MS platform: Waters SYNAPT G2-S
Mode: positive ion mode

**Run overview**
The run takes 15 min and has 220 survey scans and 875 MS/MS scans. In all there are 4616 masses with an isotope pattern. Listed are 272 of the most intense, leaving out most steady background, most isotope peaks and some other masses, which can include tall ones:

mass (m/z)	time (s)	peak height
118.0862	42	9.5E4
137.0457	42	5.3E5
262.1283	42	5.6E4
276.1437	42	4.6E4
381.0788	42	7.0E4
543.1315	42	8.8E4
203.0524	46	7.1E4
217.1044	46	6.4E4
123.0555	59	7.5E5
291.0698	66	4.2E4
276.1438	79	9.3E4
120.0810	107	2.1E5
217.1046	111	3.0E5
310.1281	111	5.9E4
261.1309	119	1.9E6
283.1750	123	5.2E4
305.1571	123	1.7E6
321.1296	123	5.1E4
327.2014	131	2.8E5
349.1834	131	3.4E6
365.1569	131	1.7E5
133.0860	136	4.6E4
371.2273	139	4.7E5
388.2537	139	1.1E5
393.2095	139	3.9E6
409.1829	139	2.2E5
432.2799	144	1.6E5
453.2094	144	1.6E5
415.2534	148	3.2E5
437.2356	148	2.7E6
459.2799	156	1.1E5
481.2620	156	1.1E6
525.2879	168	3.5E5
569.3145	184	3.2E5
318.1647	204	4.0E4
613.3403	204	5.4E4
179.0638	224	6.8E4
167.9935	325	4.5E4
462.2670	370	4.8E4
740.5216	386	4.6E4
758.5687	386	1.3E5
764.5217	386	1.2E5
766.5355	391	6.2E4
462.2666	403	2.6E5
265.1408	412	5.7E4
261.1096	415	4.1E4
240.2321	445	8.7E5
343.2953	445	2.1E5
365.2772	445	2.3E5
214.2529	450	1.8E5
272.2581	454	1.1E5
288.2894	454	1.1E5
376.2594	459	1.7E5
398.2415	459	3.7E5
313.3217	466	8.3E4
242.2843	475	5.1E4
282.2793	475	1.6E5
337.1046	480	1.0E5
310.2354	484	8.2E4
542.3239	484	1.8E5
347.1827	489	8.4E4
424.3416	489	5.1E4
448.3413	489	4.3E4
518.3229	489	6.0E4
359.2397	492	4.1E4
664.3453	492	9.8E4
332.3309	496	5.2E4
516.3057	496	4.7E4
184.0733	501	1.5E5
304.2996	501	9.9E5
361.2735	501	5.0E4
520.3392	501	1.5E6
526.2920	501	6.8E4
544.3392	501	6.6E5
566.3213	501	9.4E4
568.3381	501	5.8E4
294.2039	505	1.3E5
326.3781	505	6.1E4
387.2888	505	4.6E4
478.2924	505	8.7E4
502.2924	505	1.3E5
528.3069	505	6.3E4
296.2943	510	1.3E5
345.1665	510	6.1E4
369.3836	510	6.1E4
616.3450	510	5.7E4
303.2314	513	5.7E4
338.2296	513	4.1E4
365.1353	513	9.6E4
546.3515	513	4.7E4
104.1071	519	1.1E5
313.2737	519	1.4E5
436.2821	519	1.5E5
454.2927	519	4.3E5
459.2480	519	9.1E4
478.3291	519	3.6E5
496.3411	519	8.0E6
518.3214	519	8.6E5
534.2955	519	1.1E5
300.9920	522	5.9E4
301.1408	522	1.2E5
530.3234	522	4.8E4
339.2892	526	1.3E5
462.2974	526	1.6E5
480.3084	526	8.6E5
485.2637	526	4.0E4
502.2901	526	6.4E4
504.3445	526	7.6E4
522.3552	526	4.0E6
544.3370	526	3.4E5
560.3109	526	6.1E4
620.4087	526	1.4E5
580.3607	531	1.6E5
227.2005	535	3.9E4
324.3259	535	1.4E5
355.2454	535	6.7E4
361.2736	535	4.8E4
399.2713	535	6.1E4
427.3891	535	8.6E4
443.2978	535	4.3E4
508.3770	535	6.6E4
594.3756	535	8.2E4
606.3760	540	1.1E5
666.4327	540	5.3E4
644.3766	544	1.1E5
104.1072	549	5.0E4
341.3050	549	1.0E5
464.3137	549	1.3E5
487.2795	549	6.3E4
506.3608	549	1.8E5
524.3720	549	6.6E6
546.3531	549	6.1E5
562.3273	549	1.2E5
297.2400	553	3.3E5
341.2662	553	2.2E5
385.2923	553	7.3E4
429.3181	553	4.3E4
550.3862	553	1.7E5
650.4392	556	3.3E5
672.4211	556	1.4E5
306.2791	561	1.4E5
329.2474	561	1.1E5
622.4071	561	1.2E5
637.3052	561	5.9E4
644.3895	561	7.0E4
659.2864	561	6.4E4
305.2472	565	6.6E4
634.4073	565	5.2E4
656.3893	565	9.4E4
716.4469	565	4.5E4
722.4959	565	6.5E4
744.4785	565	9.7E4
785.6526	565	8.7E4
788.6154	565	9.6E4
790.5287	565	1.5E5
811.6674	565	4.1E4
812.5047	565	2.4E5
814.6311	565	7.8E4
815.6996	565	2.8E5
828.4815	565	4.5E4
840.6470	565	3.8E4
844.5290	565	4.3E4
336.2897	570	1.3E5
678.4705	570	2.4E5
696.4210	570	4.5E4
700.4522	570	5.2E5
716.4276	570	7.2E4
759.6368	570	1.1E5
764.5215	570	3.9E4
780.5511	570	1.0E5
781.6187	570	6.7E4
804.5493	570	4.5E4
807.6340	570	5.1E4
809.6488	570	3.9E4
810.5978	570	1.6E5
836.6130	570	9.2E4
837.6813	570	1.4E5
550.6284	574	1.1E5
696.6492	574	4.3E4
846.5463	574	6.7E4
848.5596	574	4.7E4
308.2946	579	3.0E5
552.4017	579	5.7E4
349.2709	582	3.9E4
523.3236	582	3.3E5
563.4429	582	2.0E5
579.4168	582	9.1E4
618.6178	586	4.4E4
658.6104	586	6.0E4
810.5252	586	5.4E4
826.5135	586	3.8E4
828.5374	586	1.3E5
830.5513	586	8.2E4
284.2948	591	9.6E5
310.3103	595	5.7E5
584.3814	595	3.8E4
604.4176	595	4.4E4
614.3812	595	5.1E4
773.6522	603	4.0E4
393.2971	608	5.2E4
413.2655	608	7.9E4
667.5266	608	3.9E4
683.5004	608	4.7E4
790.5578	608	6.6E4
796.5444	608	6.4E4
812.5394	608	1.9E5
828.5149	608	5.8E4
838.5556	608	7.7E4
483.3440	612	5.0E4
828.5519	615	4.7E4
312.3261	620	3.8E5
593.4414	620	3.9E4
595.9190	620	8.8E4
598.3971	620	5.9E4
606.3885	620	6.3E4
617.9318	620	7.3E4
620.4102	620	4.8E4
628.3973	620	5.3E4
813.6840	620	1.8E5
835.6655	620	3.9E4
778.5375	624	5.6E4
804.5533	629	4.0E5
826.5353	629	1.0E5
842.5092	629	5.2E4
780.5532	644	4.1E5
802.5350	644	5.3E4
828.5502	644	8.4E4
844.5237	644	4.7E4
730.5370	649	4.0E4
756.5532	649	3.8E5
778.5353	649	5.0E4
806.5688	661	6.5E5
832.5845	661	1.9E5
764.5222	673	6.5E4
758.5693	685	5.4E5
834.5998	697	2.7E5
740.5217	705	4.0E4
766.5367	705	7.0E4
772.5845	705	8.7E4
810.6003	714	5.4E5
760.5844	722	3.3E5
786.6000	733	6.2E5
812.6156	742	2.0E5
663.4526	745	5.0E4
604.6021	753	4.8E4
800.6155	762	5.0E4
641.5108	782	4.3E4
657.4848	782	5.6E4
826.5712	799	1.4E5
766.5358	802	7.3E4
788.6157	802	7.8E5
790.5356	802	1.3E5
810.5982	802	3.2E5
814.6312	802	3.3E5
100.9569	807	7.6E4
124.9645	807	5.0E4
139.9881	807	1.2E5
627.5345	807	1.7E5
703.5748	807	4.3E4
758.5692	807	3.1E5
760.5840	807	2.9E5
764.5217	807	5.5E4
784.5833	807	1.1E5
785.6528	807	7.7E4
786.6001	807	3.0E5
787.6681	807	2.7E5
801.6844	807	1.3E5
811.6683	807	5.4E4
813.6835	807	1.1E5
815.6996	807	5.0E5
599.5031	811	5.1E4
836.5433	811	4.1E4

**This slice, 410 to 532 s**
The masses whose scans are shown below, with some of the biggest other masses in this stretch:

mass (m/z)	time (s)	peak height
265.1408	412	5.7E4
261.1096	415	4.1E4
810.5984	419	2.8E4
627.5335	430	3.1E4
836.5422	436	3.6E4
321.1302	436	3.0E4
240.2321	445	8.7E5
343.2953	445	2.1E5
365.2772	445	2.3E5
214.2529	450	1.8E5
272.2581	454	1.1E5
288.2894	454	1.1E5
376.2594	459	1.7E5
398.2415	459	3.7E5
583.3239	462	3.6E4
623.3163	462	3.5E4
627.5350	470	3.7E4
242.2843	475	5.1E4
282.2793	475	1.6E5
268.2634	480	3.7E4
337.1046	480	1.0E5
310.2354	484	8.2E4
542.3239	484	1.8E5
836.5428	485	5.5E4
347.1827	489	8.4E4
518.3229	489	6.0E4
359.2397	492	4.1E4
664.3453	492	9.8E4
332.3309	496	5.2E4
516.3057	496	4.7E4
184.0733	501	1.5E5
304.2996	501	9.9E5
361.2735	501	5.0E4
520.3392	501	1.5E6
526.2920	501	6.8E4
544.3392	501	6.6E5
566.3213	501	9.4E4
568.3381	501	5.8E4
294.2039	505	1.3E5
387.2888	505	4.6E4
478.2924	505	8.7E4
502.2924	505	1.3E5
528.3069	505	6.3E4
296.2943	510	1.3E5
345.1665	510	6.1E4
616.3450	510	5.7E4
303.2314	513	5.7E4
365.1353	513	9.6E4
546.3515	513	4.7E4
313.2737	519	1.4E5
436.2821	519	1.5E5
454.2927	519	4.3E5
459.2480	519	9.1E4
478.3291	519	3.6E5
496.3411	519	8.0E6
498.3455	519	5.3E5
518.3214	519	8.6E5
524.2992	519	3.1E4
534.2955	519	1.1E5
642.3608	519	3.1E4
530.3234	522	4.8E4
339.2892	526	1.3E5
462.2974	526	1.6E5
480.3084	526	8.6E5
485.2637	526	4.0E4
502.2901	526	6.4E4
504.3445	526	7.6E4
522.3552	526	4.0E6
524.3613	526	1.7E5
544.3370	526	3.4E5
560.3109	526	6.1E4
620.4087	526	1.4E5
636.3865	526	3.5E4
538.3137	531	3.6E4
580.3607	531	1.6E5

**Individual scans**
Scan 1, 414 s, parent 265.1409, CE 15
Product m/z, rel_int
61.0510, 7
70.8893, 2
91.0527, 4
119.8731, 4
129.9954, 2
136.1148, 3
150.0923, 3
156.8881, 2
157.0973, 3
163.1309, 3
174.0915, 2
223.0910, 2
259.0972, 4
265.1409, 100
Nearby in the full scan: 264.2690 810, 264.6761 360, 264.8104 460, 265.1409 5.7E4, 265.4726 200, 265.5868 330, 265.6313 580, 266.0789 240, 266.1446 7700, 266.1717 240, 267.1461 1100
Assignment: No annotation.

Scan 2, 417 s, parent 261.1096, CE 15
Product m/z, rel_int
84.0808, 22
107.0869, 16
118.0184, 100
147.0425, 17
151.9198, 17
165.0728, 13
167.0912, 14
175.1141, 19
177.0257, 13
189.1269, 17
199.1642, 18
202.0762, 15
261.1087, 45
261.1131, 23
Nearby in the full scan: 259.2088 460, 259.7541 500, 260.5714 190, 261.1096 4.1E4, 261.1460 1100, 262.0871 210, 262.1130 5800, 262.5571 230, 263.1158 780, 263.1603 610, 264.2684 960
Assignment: No annotation.

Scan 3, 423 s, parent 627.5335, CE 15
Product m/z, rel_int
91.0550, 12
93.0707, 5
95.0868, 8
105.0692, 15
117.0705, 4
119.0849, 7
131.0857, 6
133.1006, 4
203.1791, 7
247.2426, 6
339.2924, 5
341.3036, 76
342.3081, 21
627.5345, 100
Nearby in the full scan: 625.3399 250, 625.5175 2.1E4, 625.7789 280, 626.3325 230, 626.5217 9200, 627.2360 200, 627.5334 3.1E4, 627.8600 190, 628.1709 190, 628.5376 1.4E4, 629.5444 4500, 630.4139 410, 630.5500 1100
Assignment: Best ion formula, uncertain: C41H71O4+. This spectrum alone may not be enough to confirm it.

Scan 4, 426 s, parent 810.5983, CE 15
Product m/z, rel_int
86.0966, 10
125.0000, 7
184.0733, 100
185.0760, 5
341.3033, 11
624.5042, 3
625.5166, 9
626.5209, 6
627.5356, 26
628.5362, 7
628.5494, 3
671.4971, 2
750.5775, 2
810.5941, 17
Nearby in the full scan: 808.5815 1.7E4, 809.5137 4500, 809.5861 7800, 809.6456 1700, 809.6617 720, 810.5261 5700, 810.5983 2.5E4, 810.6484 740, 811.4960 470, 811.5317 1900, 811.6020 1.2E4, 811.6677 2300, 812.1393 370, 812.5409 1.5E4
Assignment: Lipid: PC 38:4 (C46H84NO8P, [M+H]+).
Peak assignments:
810.5941 = C46H85NO8P+ precursor
627.5356 = C41H71O4+
625.5166 = C34H74O7P+
125.0000 = C2H6O4P+
86.0966 = C5H12N+

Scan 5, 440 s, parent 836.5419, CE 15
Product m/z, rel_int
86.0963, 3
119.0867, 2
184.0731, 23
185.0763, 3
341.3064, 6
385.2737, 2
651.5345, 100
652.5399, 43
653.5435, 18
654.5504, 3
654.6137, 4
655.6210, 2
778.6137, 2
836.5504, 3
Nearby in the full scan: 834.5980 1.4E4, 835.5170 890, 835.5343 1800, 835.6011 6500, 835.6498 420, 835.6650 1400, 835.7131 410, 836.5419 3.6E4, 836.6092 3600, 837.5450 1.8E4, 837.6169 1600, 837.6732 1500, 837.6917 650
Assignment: [M+H]+ of PS 40:6, C46H78NO10P (rule-based lipid annotation). Only the total of carbons and double bonds is known.

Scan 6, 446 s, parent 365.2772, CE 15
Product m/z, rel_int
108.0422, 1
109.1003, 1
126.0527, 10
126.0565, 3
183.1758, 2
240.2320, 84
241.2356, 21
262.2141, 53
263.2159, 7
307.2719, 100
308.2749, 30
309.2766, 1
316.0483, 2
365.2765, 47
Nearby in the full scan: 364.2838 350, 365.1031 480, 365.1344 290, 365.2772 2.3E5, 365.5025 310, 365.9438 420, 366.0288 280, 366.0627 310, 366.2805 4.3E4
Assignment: Lauramidopropyl betaine, CCCCCCCCCCCC(=O)NCCC[N+](C)(C)CC(=O)[O-] or a close isomer (C19H38N2O3, [M+Na]+). Likely class: Carboxylic acids and derivatives.
Peak assignments:
365.2765 = C19H38N2NaO3+ precursor
307.2719 = C17H36N2NaO+ (loss of C2H2O2)
262.2141 = C15H29NNaO+
240.2320 = C15H30NO+
126.0527 = C4H9NNaO2+

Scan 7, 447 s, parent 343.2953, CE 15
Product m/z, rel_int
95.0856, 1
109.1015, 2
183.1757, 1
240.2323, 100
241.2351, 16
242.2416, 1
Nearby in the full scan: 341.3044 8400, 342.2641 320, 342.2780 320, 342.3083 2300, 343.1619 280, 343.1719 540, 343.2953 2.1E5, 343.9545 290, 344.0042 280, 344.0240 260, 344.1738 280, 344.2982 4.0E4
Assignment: Elutes with scan 6, and the two masses fit one molecule, C19H38N2O3, as [M+Na]+ there and [M+H]+ here. The ion is then C19H39N2O3+.
Peak assignments:
240.2323 = C15H30NO+

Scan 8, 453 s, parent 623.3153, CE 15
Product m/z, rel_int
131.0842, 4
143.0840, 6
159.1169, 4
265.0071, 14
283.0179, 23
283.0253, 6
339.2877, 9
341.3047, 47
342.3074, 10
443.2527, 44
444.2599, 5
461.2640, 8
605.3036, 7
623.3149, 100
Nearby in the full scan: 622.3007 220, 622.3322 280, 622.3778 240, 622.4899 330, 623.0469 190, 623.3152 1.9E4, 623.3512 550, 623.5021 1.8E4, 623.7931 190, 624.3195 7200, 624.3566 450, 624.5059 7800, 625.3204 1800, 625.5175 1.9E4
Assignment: Probably LPI 18:0, C27H53O12P, as [M+Na]+. The spectrum may be mixed.
Peak assignments:
623.3149 = C27H53NaO12P+ precursor
461.2640 = C21H43NaO7P+
443.2527 = C21H41NaO6P+
341.3047 = C21H41O3+
339.2877 = C19H40NaO3+
159.1169 = C12H15+

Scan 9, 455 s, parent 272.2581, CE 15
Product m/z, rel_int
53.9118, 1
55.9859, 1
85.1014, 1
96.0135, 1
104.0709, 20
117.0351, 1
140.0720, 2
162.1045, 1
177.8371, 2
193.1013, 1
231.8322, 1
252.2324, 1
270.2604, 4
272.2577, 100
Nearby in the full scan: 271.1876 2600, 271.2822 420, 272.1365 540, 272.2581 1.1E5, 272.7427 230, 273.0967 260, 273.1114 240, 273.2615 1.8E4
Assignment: Composition C16H34NO2+; not identified further. Likely class: Carboxylic acids and derivatives.
Structure candidates, most likely first:
2-(Dodecyldimethylammonio)acetate, CCCCCCCCCCCC[N+](C)(C)CC(=O)[O-] as [M+H]+, p=35%
Dodecyl methacrylate, C=C(C)C(=O)OCCCCCCCCCCCC as [M+NH4]+, p=6%
not listed, p=59%
Peak assignments:
272.2577 = C16H34NO2+ precursor
104.0709 = C4H10NO2+
85.1014 = C6H13+

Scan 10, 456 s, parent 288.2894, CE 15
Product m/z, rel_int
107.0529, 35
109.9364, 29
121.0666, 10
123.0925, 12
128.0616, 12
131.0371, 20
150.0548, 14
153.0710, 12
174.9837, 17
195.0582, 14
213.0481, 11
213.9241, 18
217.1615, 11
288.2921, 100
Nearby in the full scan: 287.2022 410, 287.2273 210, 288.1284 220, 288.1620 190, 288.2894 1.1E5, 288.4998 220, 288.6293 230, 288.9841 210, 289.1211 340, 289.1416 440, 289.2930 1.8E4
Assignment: No confident match or formula.

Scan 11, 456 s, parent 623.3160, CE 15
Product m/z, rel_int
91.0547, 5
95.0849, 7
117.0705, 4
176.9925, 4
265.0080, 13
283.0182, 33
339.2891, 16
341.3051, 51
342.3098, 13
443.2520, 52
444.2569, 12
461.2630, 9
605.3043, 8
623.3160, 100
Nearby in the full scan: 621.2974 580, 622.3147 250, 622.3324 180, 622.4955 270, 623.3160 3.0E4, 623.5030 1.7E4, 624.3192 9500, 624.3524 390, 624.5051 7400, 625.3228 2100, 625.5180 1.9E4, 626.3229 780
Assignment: Composition C27H53NaO12P+; not identified further. Likely class: Glycerophospholipids.
Peak assignments:
623.3160 = C27H53NaO12P+ precursor
461.2630 = C21H43NaO7P+
341.3051 = C21H41O3+
339.2891 = C21H39O3+
283.0182 = C6H13NaO9P+
265.0080 = C6H11NaO8P+
176.9925 = C3H7NaO5P+
117.0705 = C9H9+
95.0849 = C7H11+
91.0547 = C7H7+

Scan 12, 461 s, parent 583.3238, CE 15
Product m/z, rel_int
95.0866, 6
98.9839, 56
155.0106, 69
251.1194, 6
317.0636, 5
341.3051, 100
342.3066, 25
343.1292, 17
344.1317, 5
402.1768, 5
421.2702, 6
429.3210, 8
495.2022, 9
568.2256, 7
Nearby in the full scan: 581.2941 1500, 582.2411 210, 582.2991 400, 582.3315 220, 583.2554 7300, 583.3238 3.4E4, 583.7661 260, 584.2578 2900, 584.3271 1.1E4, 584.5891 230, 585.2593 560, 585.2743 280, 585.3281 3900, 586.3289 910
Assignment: Probably LPI 18:0, C27H53O12P, as [M+H-H2O]+.
Peak assignments:
429.3210 = C24H45O6+
341.3051 = C21H41O3+
317.0636 = C9H18O10P+
155.0106 = C3H8O5P+
98.9839 = H4O4P+

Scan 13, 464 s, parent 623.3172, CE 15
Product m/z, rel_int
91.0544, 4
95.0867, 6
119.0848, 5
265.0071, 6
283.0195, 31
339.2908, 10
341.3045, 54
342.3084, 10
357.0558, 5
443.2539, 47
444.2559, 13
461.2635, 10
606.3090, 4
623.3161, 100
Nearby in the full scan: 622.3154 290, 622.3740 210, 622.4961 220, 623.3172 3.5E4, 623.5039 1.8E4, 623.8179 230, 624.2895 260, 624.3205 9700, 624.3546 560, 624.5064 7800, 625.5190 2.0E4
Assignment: Probably LPI 18:0, C27H53O12P, as [M+Na]+.
Peak assignments:
623.3161 = C27H53NaO12P+ precursor
461.2635 = C21H43NaO7P+
443.2539 = C21H41NaO6P+
357.0558 = C9H19NaO11P+
341.3045 = C21H41O3+
283.0195 = C6H13NaO9P+
119.0848 = C9H11+
91.0544 = C7H7+

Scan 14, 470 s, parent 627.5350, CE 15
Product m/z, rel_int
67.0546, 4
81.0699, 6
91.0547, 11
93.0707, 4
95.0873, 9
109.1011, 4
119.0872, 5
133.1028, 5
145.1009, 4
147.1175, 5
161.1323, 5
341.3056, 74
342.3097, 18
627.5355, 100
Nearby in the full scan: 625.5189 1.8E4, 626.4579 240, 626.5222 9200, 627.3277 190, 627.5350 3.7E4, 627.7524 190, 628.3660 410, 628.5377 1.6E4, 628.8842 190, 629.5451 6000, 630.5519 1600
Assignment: Unassigned.

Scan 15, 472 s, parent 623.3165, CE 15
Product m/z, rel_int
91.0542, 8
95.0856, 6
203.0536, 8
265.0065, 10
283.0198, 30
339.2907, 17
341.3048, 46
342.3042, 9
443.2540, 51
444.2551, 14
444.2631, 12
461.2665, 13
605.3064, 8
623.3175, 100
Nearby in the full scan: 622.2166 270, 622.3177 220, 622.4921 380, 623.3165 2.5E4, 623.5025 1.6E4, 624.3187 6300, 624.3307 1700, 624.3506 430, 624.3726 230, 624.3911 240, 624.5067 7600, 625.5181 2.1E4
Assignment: Likely formula C27H53O12P ([M+Na]+, ion C27H53NaO12P+). Likely class: Glycerophospholipids.
Peak assignments:
623.3175 = C27H53NaO12P+ precursor
605.3064 = C27H51NaO11P+ (loss of H2O)
461.2665 = C23H42O7P+
443.2540 = C21H41NaO6P+
341.3048 = C21H41O3+
339.2907 = C21H39O3+
283.0198 = C6H13NaO9P+
203.0536 = C6H12NaO6+
95.0856 = C7H11+
91.0542 = C7H7+

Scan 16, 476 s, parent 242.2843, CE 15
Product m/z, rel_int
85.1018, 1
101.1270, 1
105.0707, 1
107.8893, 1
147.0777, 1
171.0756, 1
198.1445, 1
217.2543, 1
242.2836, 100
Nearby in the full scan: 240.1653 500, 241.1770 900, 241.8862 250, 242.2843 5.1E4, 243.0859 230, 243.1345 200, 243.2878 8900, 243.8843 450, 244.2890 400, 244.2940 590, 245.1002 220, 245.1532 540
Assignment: Best ion formula, uncertain: C16H36N+.

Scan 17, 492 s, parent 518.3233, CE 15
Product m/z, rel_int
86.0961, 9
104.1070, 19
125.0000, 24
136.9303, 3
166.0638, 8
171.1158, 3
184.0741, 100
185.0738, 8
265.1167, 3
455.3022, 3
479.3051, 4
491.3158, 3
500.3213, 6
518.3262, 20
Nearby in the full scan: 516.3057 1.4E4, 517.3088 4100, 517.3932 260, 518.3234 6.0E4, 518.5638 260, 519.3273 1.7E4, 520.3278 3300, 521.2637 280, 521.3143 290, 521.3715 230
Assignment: Lipid: LPC 18:3 (C26H48NO7P, [M+H]+). The chain is known only by its carbons and double bonds.
Peak assignments:
518.3262 = C26H49NO7P+ precursor
166.0638 = C5H13NO3P+
125.0000 = C2H6O4P+
104.1070 = C5H14NO+
86.0961 = C5H12N+

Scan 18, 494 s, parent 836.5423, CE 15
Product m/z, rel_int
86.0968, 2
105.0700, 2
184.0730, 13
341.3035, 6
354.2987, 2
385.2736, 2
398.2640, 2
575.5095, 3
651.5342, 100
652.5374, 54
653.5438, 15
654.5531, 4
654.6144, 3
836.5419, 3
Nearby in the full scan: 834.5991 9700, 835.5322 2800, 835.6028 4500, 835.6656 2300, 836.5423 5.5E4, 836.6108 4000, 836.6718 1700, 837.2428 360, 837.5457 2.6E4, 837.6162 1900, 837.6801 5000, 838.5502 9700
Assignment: [M+H]+ of PS 40:6, C46H78NO10P (rule-based lipid annotation).

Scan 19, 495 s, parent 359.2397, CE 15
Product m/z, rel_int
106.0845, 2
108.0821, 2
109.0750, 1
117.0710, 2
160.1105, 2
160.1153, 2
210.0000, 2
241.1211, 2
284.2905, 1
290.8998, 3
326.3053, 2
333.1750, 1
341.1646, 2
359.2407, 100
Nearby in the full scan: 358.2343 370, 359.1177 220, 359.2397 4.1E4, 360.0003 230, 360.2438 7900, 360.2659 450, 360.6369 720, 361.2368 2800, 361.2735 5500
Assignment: Unassigned.

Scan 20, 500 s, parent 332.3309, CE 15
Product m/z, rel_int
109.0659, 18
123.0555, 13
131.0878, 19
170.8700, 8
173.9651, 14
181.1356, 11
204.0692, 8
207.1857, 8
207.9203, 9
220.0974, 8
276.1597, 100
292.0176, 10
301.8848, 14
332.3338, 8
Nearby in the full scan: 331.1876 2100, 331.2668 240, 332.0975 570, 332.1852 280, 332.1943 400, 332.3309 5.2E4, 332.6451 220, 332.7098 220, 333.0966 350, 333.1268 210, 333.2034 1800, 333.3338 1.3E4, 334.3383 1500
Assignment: No confident match or formula.

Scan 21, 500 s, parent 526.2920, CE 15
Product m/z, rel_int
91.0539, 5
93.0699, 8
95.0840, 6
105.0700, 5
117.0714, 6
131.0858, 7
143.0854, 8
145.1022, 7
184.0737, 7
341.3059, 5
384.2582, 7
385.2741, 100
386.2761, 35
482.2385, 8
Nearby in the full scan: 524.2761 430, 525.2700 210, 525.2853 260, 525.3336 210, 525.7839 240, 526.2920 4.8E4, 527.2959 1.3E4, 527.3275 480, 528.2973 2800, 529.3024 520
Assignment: Composition C27H45NO7P+; not identified further. Likely class: Glycerophospholipids.
Peak assignments:
385.2741 = C25H37O3+
341.3059 = C21H41O3+
145.1022 = C11H13+
143.0854 = C11H11+
131.0858 = C10H11+
105.0700 = C8H9+
93.0699 = C7H9+
91.0539 = C7H7+

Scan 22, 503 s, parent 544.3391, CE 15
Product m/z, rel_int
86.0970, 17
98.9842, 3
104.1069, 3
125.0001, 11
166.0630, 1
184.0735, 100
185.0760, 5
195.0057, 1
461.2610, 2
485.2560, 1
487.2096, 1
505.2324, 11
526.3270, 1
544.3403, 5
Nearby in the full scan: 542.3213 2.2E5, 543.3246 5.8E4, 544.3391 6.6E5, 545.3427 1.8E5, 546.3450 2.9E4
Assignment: Level 3: LPC 20:4 | C28H50NO7P | [M+H]+.
Peak assignments:
544.3403 = C28H51NO7P+ precursor
125.0001 = C2H6O4P+
86.0970 = C5H12N+

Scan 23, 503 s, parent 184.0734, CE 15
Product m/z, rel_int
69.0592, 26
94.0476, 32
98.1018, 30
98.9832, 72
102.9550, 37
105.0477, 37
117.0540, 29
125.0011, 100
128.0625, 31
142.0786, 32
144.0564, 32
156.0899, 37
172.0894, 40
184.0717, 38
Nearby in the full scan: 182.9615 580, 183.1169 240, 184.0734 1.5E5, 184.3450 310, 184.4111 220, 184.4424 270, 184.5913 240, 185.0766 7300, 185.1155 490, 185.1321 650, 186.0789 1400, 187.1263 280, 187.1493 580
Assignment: Composition C5H15NO4P+; not identified further. Possibly formed in the source. Much of the strong signal is not assigned to this ion.

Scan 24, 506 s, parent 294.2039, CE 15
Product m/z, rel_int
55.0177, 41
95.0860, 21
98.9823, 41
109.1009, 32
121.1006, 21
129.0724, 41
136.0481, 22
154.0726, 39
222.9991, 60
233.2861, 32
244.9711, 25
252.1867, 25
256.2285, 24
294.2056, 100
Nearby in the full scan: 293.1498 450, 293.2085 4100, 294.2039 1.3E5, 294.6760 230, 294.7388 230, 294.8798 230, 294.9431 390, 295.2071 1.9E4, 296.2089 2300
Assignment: Unknown.

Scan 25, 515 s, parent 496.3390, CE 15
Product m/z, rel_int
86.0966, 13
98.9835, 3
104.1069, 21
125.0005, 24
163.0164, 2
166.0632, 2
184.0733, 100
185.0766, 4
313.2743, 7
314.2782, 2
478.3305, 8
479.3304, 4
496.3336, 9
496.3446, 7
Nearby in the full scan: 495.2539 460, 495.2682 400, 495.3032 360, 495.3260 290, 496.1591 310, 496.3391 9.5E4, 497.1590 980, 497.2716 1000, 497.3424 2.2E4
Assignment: lysophosphatidylcholine; LPC 16:0; C24H50NO7P; [M+H]+. The spectrum gives chain length, not branching or attachment site.
Peak assignments:
496.3446 = C24H51NO7P+ precursor
478.3305 = C24H49NO6P+ (loss of H2O)
313.2743 = C19H37O3+
125.0005 = C2H6O4P+
104.1069 = C5H14NO+
86.0966 = C5H12N+

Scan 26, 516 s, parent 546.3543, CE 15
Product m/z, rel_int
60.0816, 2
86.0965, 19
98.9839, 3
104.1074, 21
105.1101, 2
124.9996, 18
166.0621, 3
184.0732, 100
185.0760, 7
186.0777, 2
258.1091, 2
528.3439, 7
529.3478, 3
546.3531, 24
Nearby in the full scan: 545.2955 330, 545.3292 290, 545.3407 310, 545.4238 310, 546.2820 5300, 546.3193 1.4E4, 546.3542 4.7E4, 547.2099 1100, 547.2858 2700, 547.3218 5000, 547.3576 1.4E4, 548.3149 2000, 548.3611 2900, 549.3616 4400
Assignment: lysophosphatidylcholine; LPC 20:3; C28H52NO7P; [M+H]+.
Peak assignments:
546.3531 = C28H53NO7P+ precursor
528.3439 = C28H51NO6P+ (loss of H2O)
124.9996 = C2H6O4P+
104.1074 = C5H14NO+
86.0965 = C5H12N+

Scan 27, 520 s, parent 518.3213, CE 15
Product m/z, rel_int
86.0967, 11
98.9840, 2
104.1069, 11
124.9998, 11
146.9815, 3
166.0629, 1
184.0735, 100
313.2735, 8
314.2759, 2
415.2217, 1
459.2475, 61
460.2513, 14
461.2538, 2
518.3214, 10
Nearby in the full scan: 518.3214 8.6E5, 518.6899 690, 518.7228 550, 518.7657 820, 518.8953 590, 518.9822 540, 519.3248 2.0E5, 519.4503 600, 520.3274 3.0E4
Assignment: Elutes with scan 25, and together they fit one molecule, C24H50NO7P, as [M+H]+ there and [M+Na]+ here. The ion is then C24H50NNaO7P+.
Peak assignments:
518.3214 = C24H50NNaO7P+ precursor
459.2475 = C21H41NaO7P+ (loss of C3H9N)
313.2735 = C19H37O3+
104.1069 = C5H14NO+
86.0967 = C5H12N+

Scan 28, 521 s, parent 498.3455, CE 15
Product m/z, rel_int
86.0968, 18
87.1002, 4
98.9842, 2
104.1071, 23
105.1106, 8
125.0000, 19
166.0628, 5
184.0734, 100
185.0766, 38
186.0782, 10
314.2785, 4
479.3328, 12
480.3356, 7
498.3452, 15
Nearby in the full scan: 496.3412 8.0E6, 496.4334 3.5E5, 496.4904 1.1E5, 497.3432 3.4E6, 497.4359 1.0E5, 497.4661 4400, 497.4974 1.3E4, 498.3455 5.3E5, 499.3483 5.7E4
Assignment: No confident match or formula.

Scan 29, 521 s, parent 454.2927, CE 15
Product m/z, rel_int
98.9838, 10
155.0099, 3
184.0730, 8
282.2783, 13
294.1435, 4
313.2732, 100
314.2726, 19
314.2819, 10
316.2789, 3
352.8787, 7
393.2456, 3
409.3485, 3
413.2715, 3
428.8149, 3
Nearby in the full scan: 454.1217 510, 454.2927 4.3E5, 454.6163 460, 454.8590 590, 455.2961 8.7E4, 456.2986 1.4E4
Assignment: Composition C21H45NO7P+; not identified further. Likely class: Glycerophospholipids.
Peak assignments:
313.2732 = C19H37O3+
98.9838 = H4O4P+

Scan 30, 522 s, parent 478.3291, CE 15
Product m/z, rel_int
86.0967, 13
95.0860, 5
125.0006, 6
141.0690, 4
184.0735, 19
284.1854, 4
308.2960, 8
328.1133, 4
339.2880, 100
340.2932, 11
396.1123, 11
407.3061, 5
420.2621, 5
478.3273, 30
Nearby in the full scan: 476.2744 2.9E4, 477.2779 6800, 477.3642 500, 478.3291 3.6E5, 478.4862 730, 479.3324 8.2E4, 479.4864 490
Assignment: Appears at about the same time as scan 25, and the two masses fit one molecule, C24H50NO7P, as [M+H]+ there and [M+H-H2O]+ here. The ion is then C24H49NO6P+.

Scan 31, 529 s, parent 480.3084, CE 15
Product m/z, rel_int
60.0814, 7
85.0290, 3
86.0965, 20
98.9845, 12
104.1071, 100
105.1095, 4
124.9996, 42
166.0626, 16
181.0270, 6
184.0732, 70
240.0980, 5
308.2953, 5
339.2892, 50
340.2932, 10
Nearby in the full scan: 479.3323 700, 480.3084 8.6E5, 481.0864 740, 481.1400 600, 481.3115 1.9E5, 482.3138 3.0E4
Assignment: Composition C23H47NO7P+; not identified further. Likely class: Glycerophospholipids.
Peak assignments:
339.2892 = C21H39O3+
308.2953 = C20H38NO+
181.0270 = C5H10O5P+
166.0626 = C5H13NO3P+
124.9996 = C2H6O4P+
104.1071 = C5H14NO+
98.9845 = H4O4P+
86.0965 = C5H12N+
60.0814 = C3H10N+

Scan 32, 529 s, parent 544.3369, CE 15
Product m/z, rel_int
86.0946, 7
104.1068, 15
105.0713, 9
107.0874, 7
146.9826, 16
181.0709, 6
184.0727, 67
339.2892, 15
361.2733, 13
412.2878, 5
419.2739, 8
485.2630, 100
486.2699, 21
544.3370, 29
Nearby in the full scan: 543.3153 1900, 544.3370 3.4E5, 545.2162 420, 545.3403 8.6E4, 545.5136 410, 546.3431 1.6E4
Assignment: Likely formula C26H52NO7P ([M+Na]+, ion C26H52NNaO7P+). Likely class: Glycerophospholipids.
Peak assignments:
544.3370 = C26H52NNaO7P+ precursor
485.2630 = C23H43NaO7P+ (loss of C3H9N)
361.2733 = C23H37O3+
339.2892 = C21H39O3+
146.9826 = C2H5NaO4P+
104.1068 = C5H14NO+

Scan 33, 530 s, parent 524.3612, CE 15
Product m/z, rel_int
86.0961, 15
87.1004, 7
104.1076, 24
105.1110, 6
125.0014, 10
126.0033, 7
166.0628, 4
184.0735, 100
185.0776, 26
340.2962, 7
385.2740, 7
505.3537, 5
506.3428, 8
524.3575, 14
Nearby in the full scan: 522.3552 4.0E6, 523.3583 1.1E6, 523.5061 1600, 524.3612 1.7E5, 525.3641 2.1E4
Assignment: No annotation.

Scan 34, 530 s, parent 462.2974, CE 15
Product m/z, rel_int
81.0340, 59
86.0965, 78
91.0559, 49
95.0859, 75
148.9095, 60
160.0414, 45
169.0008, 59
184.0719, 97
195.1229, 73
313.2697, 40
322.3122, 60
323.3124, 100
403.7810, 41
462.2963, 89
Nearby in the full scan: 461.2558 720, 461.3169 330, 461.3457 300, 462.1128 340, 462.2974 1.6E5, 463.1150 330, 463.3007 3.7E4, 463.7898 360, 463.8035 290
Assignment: Composition C23H45NO6P+; not identified further. Another ion of the same compound would help confirm this.

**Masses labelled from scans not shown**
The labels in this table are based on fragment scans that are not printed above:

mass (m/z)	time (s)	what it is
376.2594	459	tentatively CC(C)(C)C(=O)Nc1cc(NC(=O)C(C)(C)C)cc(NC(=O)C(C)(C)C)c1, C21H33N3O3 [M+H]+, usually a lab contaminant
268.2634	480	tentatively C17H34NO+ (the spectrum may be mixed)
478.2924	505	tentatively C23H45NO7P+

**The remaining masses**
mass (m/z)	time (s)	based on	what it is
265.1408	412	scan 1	unknown
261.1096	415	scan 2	unknown
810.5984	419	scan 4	PC 38:4, C46H84NO8P [M+H]+
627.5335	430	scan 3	tentatively C41H71O4+
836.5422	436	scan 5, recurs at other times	PS 40:6, C46H78NO10P [M+H]+ (perhaps background, or a peak's tail)
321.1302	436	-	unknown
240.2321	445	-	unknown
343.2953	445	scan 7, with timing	probably [M+H]+ of the molecule that gives 365.2772 (Lauramidopropyl betaine or an isomer), usually a lab contaminant
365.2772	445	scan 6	Lauramidopropyl betaine or an isomer, C19H38N2O3 [M+Na]+, usually a lab contaminant
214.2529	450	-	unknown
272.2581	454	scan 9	C16H34NO2+
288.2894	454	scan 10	unknown
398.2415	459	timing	probably [M+Na]+ of the molecule that gives 376.2594 (C21H33N3O3), usually a lab contaminant
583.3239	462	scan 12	likely LPI 18:0, C27H53O12P [M+H-H2O]+
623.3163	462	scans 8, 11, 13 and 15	likely LPI 18:0, C27H53O12P [M+Na]+ (the spectrum may be mixed)
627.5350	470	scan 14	unknown
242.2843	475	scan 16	tentatively C16H36N+
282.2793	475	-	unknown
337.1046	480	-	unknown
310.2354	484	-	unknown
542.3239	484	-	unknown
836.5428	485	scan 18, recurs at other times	PS 40:6, C46H78NO10P [M+H]+ (perhaps background, or a peak's tail)
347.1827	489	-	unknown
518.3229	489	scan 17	LPC 18:3, C26H48NO7P [M+H]+
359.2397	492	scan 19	unknown
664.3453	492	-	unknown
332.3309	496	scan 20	unknown
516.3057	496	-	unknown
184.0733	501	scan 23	probably C5H15NO4P+ (the spectrum may be mixed)
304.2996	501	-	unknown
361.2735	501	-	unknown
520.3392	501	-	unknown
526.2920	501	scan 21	C27H45NO7P+
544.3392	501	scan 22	LPC 20:4, C28H50NO7P [M+H]+
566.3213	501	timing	probably [M+Na]+ of the molecule that gives 544.3392 (LPC 20:4)
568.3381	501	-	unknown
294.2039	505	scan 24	unknown
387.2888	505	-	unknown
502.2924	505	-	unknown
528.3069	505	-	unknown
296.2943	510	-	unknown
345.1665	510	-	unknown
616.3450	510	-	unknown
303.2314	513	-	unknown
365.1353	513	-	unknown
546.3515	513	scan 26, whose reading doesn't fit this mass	unknown
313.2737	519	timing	probably an in-source fragment of the molecule that gives 454.2927 (C21H45NO7P+)
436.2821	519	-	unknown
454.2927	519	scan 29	C21H45NO7P+
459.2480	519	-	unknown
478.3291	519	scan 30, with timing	probably [M+H-H2O]+ of the molecule that gives 496.3411 (LPC 16:0)
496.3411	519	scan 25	LPC 16:0, C24H50NO7P [M+H]+
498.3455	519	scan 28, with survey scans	probably an isotope peak of 496.3411
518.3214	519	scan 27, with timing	probably [M+Na]+ of the molecule that gives 496.3411 (LPC 16:0)
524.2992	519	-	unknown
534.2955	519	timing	probably [M+K]+ of the molecule that gives 496.3411 (LPC 16:0)
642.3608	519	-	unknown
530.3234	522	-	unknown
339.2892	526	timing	probably an in-source fragment of the molecule that gives 480.3084 (C23H47NO7P+)
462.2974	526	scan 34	probably C23H45NO6P+
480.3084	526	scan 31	C23H47NO7P+
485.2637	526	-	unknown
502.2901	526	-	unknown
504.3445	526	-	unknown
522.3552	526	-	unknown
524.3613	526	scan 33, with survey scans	probably an isotope peak of 522.3552
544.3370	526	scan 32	probably C26H52NO7P [M+Na]+
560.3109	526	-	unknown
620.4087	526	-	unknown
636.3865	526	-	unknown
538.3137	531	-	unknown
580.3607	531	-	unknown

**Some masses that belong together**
- At 445 s, 2 masses probably come from one molecule, Lauramidopropyl betaine or an isomer (C19H38N2O3), usually a lab contaminant: 365.2772 [M+Na]+ and 343.2953 [M+H]+.
- At 459 s, 2 masses probably come from one molecule, tentatively CC(C)(C)C(=O)Nc1cc(NC(=O)C(C)(C)C)cc(NC(=O)C(C)(C)C)c1 (C21H33N3O3), usually a lab contaminant: 376.2594 [M+H]+ and 398.2415 [M+Na]+.
- At 501 s, 2 masses probably come from one molecule, LPC 20:4 (C28H50NO7P): 544.3392 [M+H]+ and 566.3213 [M+Na]+.
- At 519 s, 4 masses probably come from one molecule, LPC 16:0 (C24H50NO7P): 496.3411 [M+H]+, 518.3214 [M+Na]+, 534.2955 [M+K]+ and 478.3291 [M+H-H2O]+.